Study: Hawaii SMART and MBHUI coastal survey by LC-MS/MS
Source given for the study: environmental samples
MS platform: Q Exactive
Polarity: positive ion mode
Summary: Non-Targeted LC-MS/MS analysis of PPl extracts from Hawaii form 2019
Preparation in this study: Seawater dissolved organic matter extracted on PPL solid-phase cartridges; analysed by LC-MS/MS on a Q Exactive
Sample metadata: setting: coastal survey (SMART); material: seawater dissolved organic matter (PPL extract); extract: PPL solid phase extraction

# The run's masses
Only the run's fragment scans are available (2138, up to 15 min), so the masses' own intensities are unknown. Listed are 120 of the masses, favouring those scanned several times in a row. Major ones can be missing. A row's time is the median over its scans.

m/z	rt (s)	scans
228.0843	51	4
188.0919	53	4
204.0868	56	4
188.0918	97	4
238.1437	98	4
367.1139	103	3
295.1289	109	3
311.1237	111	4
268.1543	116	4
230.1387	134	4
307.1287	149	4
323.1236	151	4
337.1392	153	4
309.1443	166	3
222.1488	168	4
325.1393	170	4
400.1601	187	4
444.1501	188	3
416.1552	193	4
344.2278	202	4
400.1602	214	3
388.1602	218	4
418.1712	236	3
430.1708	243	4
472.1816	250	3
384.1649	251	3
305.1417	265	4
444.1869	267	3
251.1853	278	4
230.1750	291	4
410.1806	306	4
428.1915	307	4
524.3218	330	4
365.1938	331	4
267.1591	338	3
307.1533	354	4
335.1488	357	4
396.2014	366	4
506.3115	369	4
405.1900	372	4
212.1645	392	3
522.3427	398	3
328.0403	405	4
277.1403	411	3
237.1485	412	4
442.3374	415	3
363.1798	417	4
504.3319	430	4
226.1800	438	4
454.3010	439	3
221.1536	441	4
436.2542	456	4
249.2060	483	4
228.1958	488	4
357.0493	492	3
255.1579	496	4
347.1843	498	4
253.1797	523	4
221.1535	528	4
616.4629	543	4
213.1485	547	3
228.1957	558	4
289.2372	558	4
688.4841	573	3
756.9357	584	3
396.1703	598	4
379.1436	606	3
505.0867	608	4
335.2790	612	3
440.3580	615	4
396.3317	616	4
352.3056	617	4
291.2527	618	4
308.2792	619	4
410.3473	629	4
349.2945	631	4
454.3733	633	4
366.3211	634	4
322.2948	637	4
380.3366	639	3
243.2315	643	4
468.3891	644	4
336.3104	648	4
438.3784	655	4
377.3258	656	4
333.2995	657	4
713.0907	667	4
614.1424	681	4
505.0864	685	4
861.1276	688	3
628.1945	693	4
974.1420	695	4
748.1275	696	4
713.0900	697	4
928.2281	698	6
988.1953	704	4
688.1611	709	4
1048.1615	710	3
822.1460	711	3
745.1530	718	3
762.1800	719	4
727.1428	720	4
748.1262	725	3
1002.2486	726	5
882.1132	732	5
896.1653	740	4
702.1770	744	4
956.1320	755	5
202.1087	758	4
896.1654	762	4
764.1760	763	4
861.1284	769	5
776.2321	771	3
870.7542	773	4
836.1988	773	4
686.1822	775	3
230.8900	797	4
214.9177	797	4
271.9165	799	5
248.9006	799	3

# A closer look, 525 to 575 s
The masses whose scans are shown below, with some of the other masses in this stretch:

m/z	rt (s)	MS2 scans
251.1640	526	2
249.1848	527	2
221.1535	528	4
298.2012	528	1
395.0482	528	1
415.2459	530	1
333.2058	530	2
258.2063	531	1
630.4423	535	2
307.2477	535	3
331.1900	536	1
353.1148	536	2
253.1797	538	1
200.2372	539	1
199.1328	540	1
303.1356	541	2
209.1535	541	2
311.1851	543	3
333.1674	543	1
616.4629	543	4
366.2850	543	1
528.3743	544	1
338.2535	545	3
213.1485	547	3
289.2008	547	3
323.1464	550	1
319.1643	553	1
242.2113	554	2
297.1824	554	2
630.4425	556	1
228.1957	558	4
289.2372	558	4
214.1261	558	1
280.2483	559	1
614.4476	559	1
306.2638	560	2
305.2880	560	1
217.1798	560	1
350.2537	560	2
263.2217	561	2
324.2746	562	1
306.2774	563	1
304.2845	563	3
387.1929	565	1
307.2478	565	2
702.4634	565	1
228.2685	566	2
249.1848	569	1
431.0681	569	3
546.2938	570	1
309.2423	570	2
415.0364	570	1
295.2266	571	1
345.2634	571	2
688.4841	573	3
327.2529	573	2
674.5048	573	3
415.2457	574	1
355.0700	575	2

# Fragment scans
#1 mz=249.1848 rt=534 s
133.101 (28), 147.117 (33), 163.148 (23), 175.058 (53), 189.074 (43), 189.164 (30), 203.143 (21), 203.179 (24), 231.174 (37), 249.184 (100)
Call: Losses from the precursor: H2O to 231.174, CH2O2 to 203.179, C2H6O to 203.143, C2H4O2 to 189.164. Low-mass fragments fit 163.148 C12H19+, 147.117 C11H15+, 133.101 C10H13+.

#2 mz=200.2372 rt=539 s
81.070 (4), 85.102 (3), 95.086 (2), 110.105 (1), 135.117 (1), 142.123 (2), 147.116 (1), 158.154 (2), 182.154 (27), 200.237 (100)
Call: Best ion formula, uncertain: C13H30N+. This spectrum alone may not be enough to confirm it.

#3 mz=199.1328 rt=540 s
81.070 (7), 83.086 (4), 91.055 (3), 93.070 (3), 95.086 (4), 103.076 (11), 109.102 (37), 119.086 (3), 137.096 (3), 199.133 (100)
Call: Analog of FA 9:2; mass difference +44.0262, +C2H4O. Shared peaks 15, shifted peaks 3. Ion C11H19O3+, neutral C11H18O3. The formula is firmer than the structure.
Peaks:
  199.133 = C11H19O3+ (precursor)
  137.096 = C9H13O+ loss of C2H6O2
  119.086 = C9H11+
  109.102 = C8H13+ loss of C3H6O3
  103.076 = C5H11O2+ loss of C6H8O
  95.086 = C7H11+
  93.070 = C7H9+
  91.055 = C7H7+
  83.086 = C6H11+
  81.070 = C6H9+

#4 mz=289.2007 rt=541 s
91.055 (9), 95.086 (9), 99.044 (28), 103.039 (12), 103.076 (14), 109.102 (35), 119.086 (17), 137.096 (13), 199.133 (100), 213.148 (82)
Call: C15H29O5+; most likely C15H28O5 as [M+H]+. No structure assigned.
Peaks:
  213.148 = C12H21O3+ loss of C3H8O2
  199.133 = C11H19O3+ loss of C4H10O2
  137.096 = C9H13O+
  119.086 = C9H11+
  109.102 = C8H13+
  103.076 = C5H11O2+
  103.039 = C4H7O3+
  99.044 = C5H7O2+
  95.086 = C7H11+
  91.055 = C7H7+

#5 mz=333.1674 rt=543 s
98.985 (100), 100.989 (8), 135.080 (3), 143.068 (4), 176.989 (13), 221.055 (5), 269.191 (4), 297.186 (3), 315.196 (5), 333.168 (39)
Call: C17H26NaO5+; most likely C17H26O5 as [M+Na]+. No structure assigned. This ion alone may not settle the call.

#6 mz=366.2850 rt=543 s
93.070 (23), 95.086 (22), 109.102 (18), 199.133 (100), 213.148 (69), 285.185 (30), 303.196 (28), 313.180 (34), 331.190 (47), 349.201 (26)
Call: Low-mass fragments fit 109.102 C8H13+, 95.086 C7H11+, 93.070 C7H9+.

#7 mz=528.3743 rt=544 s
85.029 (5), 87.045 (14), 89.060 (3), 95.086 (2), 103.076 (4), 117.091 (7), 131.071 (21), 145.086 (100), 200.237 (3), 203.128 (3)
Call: C25H54NO10+; most likely C25H50O10 as [M+NH4]+. No structure assigned.
Peaks:
  145.086 = C7H13O3+
  131.071 = C6H11O3+
  117.091 = C6H13O2+
  87.045 = C4H7O2+
  85.029 = C4H5O2+

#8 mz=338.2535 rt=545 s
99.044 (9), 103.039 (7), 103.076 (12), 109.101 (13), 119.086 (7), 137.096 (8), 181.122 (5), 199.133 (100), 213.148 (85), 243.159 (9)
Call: C16H36NO6+; most likely C16H32O6 as [M+NH4]+. No structure assigned. Much of the strong signal is not assigned to this ion.

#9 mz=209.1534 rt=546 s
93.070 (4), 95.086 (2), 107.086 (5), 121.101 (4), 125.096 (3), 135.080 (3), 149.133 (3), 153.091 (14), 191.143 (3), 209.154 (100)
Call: Ion formula C13H21O2+; adduct and structure open.
Peaks:
  209.154 = C13H21O2+ (precursor)
  191.143 = C13H19O+ loss of H2O
  153.091 = C9H13O2+ loss of C4H8
  149.133 = C11H17+ loss of C2H4O2
  135.080 = C9H11O+ loss of C4H10O
  125.096 = C8H13O+ loss of C5H8O
  121.101 = C9H13+ loss of C4H8O2
  107.086 = C8H11+
  95.086 = C7H11+
  93.070 = C7H9+

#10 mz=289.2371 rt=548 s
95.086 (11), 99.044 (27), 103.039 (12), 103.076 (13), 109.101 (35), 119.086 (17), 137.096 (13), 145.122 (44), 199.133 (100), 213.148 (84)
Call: Best ion formula, uncertain: C16H33O4+.

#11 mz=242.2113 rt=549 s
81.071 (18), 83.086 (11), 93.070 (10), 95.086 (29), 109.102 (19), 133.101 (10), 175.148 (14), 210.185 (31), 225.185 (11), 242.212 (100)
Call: Ion formula C14H28NO2+; adduct and structure open.
Peaks:
  242.212 = C14H28NO2+ (precursor)
  225.185 = C14H25O2+ loss of NH3
  210.185 = C13H24NO+ loss of CH4O
  175.148 = C13H19+
  133.101 = C10H13+
  109.102 = C8H13+
  95.086 = C7H11+
  93.070 = C7H9+
  83.086 = C6H11+
  81.071 = C6H9+

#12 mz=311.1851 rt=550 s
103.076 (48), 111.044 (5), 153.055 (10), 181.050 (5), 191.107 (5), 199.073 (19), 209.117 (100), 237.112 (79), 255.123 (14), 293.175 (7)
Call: Best ion formula, uncertain: C17H27O5+.
Peaks:
  293.175 = C17H25O4+ loss of H2O
  255.123 = C13H19O5+ loss of C4H8
  237.112 = C13H17O4+ loss of C4H10O
  209.117 = C12H17O3+
  191.107 = C12H15O2+
  181.050 = C9H9O4+
  153.055 = C8H9O3+
  111.044 = C6H7O2+
  103.076 = C5H11O2+

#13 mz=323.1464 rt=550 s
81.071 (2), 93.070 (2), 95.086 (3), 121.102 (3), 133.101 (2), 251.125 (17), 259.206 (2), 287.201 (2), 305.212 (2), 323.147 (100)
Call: C15H24NaO6+; most likely C15H24O6 as [M+Na]+. No structure assigned.
Peaks:
  323.147 = C15H24NaO6+ (precursor)
  251.125 = C12H20NaO4+ loss of C3H4O2
  133.101 = C10H13+
  121.102 = C9H13+
  95.086 = C7H11+
  93.070 = C7H9+
  81.071 = C6H9+

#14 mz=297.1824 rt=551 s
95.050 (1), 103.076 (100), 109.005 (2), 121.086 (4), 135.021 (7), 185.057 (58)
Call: Tentative formulas, best first: C13H30O5P+ 0.40. Low-mass fragments fit 103.076 C5H11O2+.

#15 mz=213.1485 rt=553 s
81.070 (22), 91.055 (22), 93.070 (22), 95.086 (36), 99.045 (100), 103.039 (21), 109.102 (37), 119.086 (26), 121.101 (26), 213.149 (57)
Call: Ion formula C12H21O3+; adduct and structure open.
Peaks:
  213.149 = C12H21O3+ (precursor)
  121.101 = C9H13+ loss of C3H8O3
  119.086 = C9H11+
  109.102 = C8H13+
  103.039 = C4H7O3+
  99.045 = C5H7O2+
  95.086 = C7H11+
  93.070 = C7H9+
  91.055 = C7H7+
  81.070 = C6H9+

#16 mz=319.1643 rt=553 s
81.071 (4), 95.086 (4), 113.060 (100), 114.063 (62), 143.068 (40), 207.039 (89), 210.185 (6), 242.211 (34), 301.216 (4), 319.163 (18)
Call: Best ion formula, uncertain: C17H23N2O4+. This spectrum alone may not be enough to confirm it.

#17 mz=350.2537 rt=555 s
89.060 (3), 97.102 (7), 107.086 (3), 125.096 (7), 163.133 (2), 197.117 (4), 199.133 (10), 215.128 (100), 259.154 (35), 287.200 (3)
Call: Ion formula C17H36NO6+; adduct and structure open. Much of the strong signal is not assigned to this ion.

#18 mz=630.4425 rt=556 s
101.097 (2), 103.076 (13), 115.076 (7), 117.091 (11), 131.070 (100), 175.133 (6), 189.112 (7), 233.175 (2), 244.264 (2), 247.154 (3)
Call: C30H64NO12+; most likely C30H60O12 as [M+NH4]+. No structure assigned.
Peaks:
  189.112 = C9H17O4+
  175.133 = C9H19O3+
  131.070 = C6H11O3+
  117.091 = C6H13O2+
  115.076 = C6H11O2+
  103.076 = C5H11O2+
Ranked candidates for C30H60O12 [M+NH4]+:
  CC(O)COC(C)COC(C)COC(C)COC(C)COC(C)COC(C)COC(C)COC(C)COC(C)C(=O)O (in silico) (9%)
  CC(O)COC(C)COC(C)COC(C)COC(C)COC(C)COC(C)COC(C)COC(C)COCCC(=O)O (6%)
  none of these (85%)

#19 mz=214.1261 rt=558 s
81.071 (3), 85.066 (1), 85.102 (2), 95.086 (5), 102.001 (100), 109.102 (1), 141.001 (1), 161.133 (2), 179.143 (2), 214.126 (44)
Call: Ion formula C11H20NOS+; adduct and structure open.
Peaks:
  214.126 = C11H20NOS+ (precursor)
  102.001 = C3H4NOS+
  95.086 = C7H11+

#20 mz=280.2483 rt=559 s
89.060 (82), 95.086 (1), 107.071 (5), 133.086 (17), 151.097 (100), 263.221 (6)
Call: C14H34NO4+; most likely C14H30O4 as [M+NH4]+. No structure assigned. Class: Organooxygen compounds.
Peaks:
  151.097 = C6H15O4+
  107.071 = C4H11O3+
Ranked candidates for C14H30O4 [M+NH4]+:
  2-[2-(2-octoxyethoxy)ethoxy]ethanol, CCCCCCCCOCCOCCOCCO (43%)
  none of these (57%)

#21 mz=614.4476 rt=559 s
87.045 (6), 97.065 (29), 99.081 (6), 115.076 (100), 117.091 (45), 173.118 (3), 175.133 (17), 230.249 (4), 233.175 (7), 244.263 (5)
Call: C30H64NO11+; most likely C30H60O11 as [M+NH4]+. No structure assigned. Class: Organooxygen compounds.
Peaks:
  233.175 = C12H25O4+
  230.249 = C14H32NO+
  175.133 = C9H19O3+
  117.091 = C6H13O2+
  115.076 = C6H11O2+
  99.081 = C6H11O+
  97.065 = C6H9O+
  87.045 = C4H7O2+
Ranked candidates for C30H60O11 [M+NH4]+:
  CC(O)COC(C)COC(C)COC(C)COC(C)COC(C)COC(C)COC(C)COC(C)COCC1CO1 (in silico) (14%)
  CC(CO)OCC(C)OCC(C)OCC(C)OCC(C)OCC(C)OCC(C)OCC(C)OCC(C)OCC1CO1 (in silico) (3%)
  none of these (83%)

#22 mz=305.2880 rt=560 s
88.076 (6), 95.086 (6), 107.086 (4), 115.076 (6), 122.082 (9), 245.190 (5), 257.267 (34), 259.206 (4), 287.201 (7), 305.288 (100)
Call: Low-mass fragments fit 95.086 C7H11+, 88.076 C4H10NO+.

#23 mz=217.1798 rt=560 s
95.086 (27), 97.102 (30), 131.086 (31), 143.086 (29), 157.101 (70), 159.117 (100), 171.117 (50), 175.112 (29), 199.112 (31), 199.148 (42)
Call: Best ion formula, uncertain: C12H25O3+. This spectrum alone may not be enough to confirm it.

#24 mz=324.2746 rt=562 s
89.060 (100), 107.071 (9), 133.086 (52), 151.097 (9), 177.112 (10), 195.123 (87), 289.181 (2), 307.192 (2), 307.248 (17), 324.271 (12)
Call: [M+NH4]+ of C16H34O5, probably CCCCCCCCOCCOCCOCCOCCO. Class: Organooxygen compounds.
Peaks:
  307.248 = C16H35O5+ loss of NH3
  195.123 = C8H19O5+ (piece *OCCOCCOCCOCCO)
  177.112 = C8H17O4+ (piece *CCOCCOCCOCCO)
  151.097 = C6H15O4+ (piece *OCCOCCOCCO)
  133.086 = C6H13O3+ (piece *CCOCCOCCO)
  107.071 = C4H11O3+ (piece *OCCOCCO)
  89.060 = C4H9O2+ (piece *CCOCCO)
Ranked candidates for C16H34O5 [M+NH4]+:
  CCCCCCCCOCCOCCOCCOCCO (72%)
  none of these (28%)

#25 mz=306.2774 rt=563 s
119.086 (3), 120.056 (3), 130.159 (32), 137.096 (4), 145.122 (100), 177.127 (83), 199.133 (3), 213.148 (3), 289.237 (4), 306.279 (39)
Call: C20H36NO+; most likely C20H35NO as [M+H]+. No structure assigned. Class: Benzene and substituted derivatives.
Peaks:
  306.279 = C20H36NO+ (precursor)
  177.127 = C12H17O+
  130.159 = C8H20N+
Ranked candidates for C20H35NO [M+H]+:
  2-tert-butyl-6-[(dibutylamino)methyl]-4-methylphenol, CCCCN(CCCC)Cc1cc(C)cc(C(C)(C)C)c1O (33%)
  2-tert-butyl-4-[(dibutylamino)methyl]-6-methylphenol, CCCCN(CCCC)Cc1cc(C)c(O)c(C(C)(C)C)c1 (4%)
  none of these (63%)

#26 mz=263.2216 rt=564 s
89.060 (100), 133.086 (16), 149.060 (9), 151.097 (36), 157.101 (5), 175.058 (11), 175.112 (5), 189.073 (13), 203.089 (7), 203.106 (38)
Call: Comes out with scan 20, and together they fit one molecule, C14H30O4, as [M+NH4]+ there and [M+H]+ here. So this ion is probably C14H31O4+.
Peaks:
  151.097 = C6H15O4+
Ranked candidates for C14H30O4 [M+H]+:
  2-[2-(2-octoxyethoxy)ethoxy]ethanol, CCCCCCCCOCCOCCOCCO (14%)
  none of these (86%)

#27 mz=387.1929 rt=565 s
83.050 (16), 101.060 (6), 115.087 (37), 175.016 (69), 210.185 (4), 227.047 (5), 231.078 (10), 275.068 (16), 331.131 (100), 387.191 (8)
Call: Losses from the precursor: C4H8 to 331.131. Low-mass fragments fit 115.087 C5H11N2O+, 101.060 C5H9O2+, 83.050 C5H7O+.

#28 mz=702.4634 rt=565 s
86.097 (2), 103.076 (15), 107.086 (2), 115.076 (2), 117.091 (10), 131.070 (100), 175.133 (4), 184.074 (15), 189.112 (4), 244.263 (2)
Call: C33H68NO14+; most likely C33H64O14 as [M+NH4]+. No structure assigned. Class: Carboxylic acids and derivatives.
Peaks:
  189.112 = C9H17O4+
  131.070 = C6H11O3+
  117.091 = C6H13O2+
  103.076 = C5H11O2+

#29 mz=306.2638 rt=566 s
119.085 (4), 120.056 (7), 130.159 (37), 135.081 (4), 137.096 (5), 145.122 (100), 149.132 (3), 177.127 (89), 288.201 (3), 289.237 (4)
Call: Ion formula C16H36NO4+; adduct and structure open. This ion alone may not settle the call.
Peaks:
  289.237 = C16H33O4+ loss of NH3
  145.122 = C8H17O2+
  137.096 = C9H13O+
  135.081 = C9H11O+
  130.159 = C8H20N+

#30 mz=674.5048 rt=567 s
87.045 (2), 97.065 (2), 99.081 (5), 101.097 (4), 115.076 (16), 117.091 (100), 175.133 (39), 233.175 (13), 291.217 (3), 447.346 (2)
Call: [M+NH4]+ of C33H68O12, probably PPG (11), CC(O)COC(C)COC(C)COC(C)COC(C)COC(C)COC(C)COC(C)COC(C)COC(C)COC(C)CO. Class: Organooxygen compounds.
Peaks:
  233.175 = C12H25O4+
  175.133 = C9H19O3+
  117.091 = C6H13O2+
  115.076 = C6H11O2+
  101.097 = C6H13O+
  99.081 = C6H11O+
Ranked candidates for C33H68O12 [M+NH4]+:
  PPG (11), CC(O)COC(C)COC(C)COC(C)COC(C)COC(C)COC(C)COC(C)COC(C)COC(C)COC(C)CO (71%)
  none of these (29%)

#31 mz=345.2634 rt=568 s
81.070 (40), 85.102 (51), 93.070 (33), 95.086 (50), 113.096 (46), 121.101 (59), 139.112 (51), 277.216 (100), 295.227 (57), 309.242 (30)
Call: Tentatively the lipid FA 18:1;O3 methyl ester (C19H36O5, [M+H]+).
Peaks:
  309.242 = C19H33O3+ loss of 2 H2O
  295.227 = C18H31O3+
  277.216 = C18H29O2+
  139.112 = C9H15O+
  121.101 = C9H13+
  113.096 = C7H13O+
  95.086 = C7H11+
  93.070 = C7H9+
  85.102 = C6H13+
  81.070 = C6H9+

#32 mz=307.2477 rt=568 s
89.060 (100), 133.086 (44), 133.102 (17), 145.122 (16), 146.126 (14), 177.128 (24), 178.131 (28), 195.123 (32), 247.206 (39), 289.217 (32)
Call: Comes out with scan 24, and together they fit one molecule, C16H34O5, as [M+NH4]+ there and [M+H]+ here. The ion is then C16H35O5+.
Peaks:
  195.123 = C8H19O5+
  145.122 = C8H17O2+
  133.102 = C10H13+
  133.086 = C6H13O3+
  89.060 = C4H9O2+
Ranked candidates for C16H34O5 [M+H]+:
  CCCCCCCCOCCOCCOCCOCCO (23%)
  none of these (77%)

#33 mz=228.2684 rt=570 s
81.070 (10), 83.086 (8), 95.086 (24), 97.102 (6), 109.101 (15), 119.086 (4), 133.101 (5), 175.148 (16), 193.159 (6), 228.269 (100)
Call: Best ion formula, uncertain: C15H34N+.

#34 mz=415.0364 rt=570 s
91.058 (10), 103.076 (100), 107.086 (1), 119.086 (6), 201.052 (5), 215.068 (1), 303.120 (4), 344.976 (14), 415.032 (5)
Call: Low-mass fragments fit 119.086 C9H11+, 103.076 C5H11O2+.

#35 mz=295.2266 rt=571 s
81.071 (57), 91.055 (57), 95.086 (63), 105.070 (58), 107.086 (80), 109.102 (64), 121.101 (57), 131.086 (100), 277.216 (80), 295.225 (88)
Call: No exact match. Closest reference: FA 18:3;O2 ([M+H-H2O]+ 293.2111), shifted by +2.0157 (+H2). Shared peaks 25, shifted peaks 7. That gives C18H31O3+. The formula is firmer than the structure.
Peaks:
  295.225 = C18H31O3+ (precursor)
  277.216 = C18H29O2+ loss of H2O
  131.086 = C10H11+
  121.101 = C9H13+
  109.102 = C8H13+
  107.086 = C8H11+
  105.070 = C8H9+
  95.086 = C7H11+
  91.055 = C7H7+
  81.071 = C6H9+

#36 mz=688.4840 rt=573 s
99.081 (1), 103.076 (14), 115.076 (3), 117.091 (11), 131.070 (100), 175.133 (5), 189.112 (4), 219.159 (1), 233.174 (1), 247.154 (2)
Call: C33H70NO13+; most likely C33H66O13 as [M+NH4]+. No structure assigned.
Peaks:
  175.133 = C9H19O3+
  131.070 = C6H11O3+
  117.091 = C6H13O2+
  103.076 = C5H11O2+
Ranked candidates for C33H66O13 [M+NH4]+:
  CC(O)COC(C)COC(C)COC(C)COC(C)COC(C)COC(C)COC(C)COC(C)COC(C)COC(C)C(=O)O (in silico) (12%)
  CC(O)COC(C)COC(C)COC(C)COC(C)COC(C)COC(C)COC(C)COC(C)COC(C)COCCC(=O)O (6%)
  none of these (82%)

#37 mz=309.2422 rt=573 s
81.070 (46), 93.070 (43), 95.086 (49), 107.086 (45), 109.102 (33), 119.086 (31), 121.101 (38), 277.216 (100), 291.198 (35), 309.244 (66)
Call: Appears at about the same time as scan 31, and together they fit one molecule, C19H36O5, as [M+H]+ there and [M+H-2H2O]+ here. So this ion is probably C19H33O3+.
Peaks:
  309.244 = C19H33O3+ (precursor)
  277.216 = C18H29O2+ loss of CH4O
  121.101 = C9H13+
  119.086 = C9H11+
  109.102 = C8H13+
  107.086 = C8H11+
  95.086 = C7H11+
  93.070 = C7H9+
  81.070 = C6H9+

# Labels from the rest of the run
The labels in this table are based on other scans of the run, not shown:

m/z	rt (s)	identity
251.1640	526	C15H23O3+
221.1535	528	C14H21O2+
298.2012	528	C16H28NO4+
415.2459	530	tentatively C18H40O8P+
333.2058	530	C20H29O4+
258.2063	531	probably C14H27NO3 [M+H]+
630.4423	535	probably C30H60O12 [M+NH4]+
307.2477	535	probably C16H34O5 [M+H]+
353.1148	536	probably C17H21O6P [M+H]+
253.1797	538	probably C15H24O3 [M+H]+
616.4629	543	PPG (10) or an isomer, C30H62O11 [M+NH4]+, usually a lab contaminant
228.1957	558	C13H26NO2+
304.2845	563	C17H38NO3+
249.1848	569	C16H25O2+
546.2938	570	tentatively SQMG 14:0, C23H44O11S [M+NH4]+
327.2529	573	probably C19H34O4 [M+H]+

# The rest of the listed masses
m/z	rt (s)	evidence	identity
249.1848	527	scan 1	not assigned
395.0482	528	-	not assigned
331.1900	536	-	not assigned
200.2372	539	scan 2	tentatively C13H30N+
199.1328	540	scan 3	C11H19O3+
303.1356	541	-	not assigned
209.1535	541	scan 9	C13H21O2+
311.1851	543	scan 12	tentatively C17H27O5+
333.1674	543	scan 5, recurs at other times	probably C17H26O5 [M+Na]+ (perhaps background, or a peak's tail)
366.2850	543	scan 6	not assigned
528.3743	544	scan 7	probably C25H50O10 [M+NH4]+
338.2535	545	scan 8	probably C16H32O6 [M+NH4]+ (the spectrum may be mixed)
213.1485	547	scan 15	C12H21O3+
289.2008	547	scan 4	probably C15H28O5 [M+H]+
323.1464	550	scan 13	probably C15H24O6 [M+Na]+
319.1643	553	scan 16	tentatively C17H23N2O4+
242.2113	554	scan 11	C14H28NO2+
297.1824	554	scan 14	not assigned
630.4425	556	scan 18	probably C30H60O12 [M+NH4]+
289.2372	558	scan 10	tentatively C16H33O4+
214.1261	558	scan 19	C11H20NOS+
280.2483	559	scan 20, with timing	probably [M+NH4]+ of the molecule that gives 263.2217 (C14H30O4)
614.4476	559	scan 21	probably C30H60O11 [M+NH4]+
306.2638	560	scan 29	probably C16H36NO4+
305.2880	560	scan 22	not assigned
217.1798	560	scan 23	tentatively C12H25O3+
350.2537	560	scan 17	probably C17H36NO6+ (the spectrum may be mixed)
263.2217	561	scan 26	probably C14H30O4 [M+H]+
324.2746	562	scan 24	likely CCCCCCCCOCCOCCOCCOCCO, C16H34O5 [M+NH4]+, usually a lab contaminant
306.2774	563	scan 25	probably C20H35NO [M+H]+
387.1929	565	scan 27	not assigned
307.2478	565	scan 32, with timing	probably [M+H]+ of the molecule that gives 324.2746 (likely CCCCCCCCOCCOCCOCCOCCO), usually a lab contaminant
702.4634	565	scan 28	probably C33H64O14 [M+NH4]+
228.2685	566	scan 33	tentatively C15H34N+
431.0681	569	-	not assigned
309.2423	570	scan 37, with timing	probably [M+H-2H2O]+ of the molecule that gives 345.2634 (tentatively FA 18:1;O3 methyl ester)
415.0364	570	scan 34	not assigned
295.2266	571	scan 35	C18H31O3+
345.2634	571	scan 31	tentatively FA 18:1;O3 methyl ester, C19H36O5 [M+H]+
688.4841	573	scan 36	probably C33H66O13 [M+NH4]+
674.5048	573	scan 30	likely PPG (11), C33H68O12 [M+NH4]+, usually a lab contaminant
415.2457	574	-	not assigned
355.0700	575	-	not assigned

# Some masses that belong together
- At 561 s, 2 masses probably come from one molecule, C14H30O4: 263.2217 [M+H]+ and 280.2483 [M+NH4]+.
- At 562 s, 2 masses probably come from one molecule, likely CCCCCCCCOCCOCCOCCOCCO (C16H34O5), usually a lab contaminant: 324.2746 [M+NH4]+ and 307.2478 [M+H]+.
- At 571 s, 2 masses probably come from one molecule, tentatively FA 18:1;O3 methyl ester (C19H36O5): 345.2634 [M+H]+ and 309.2423 [M+H-2H2O]+.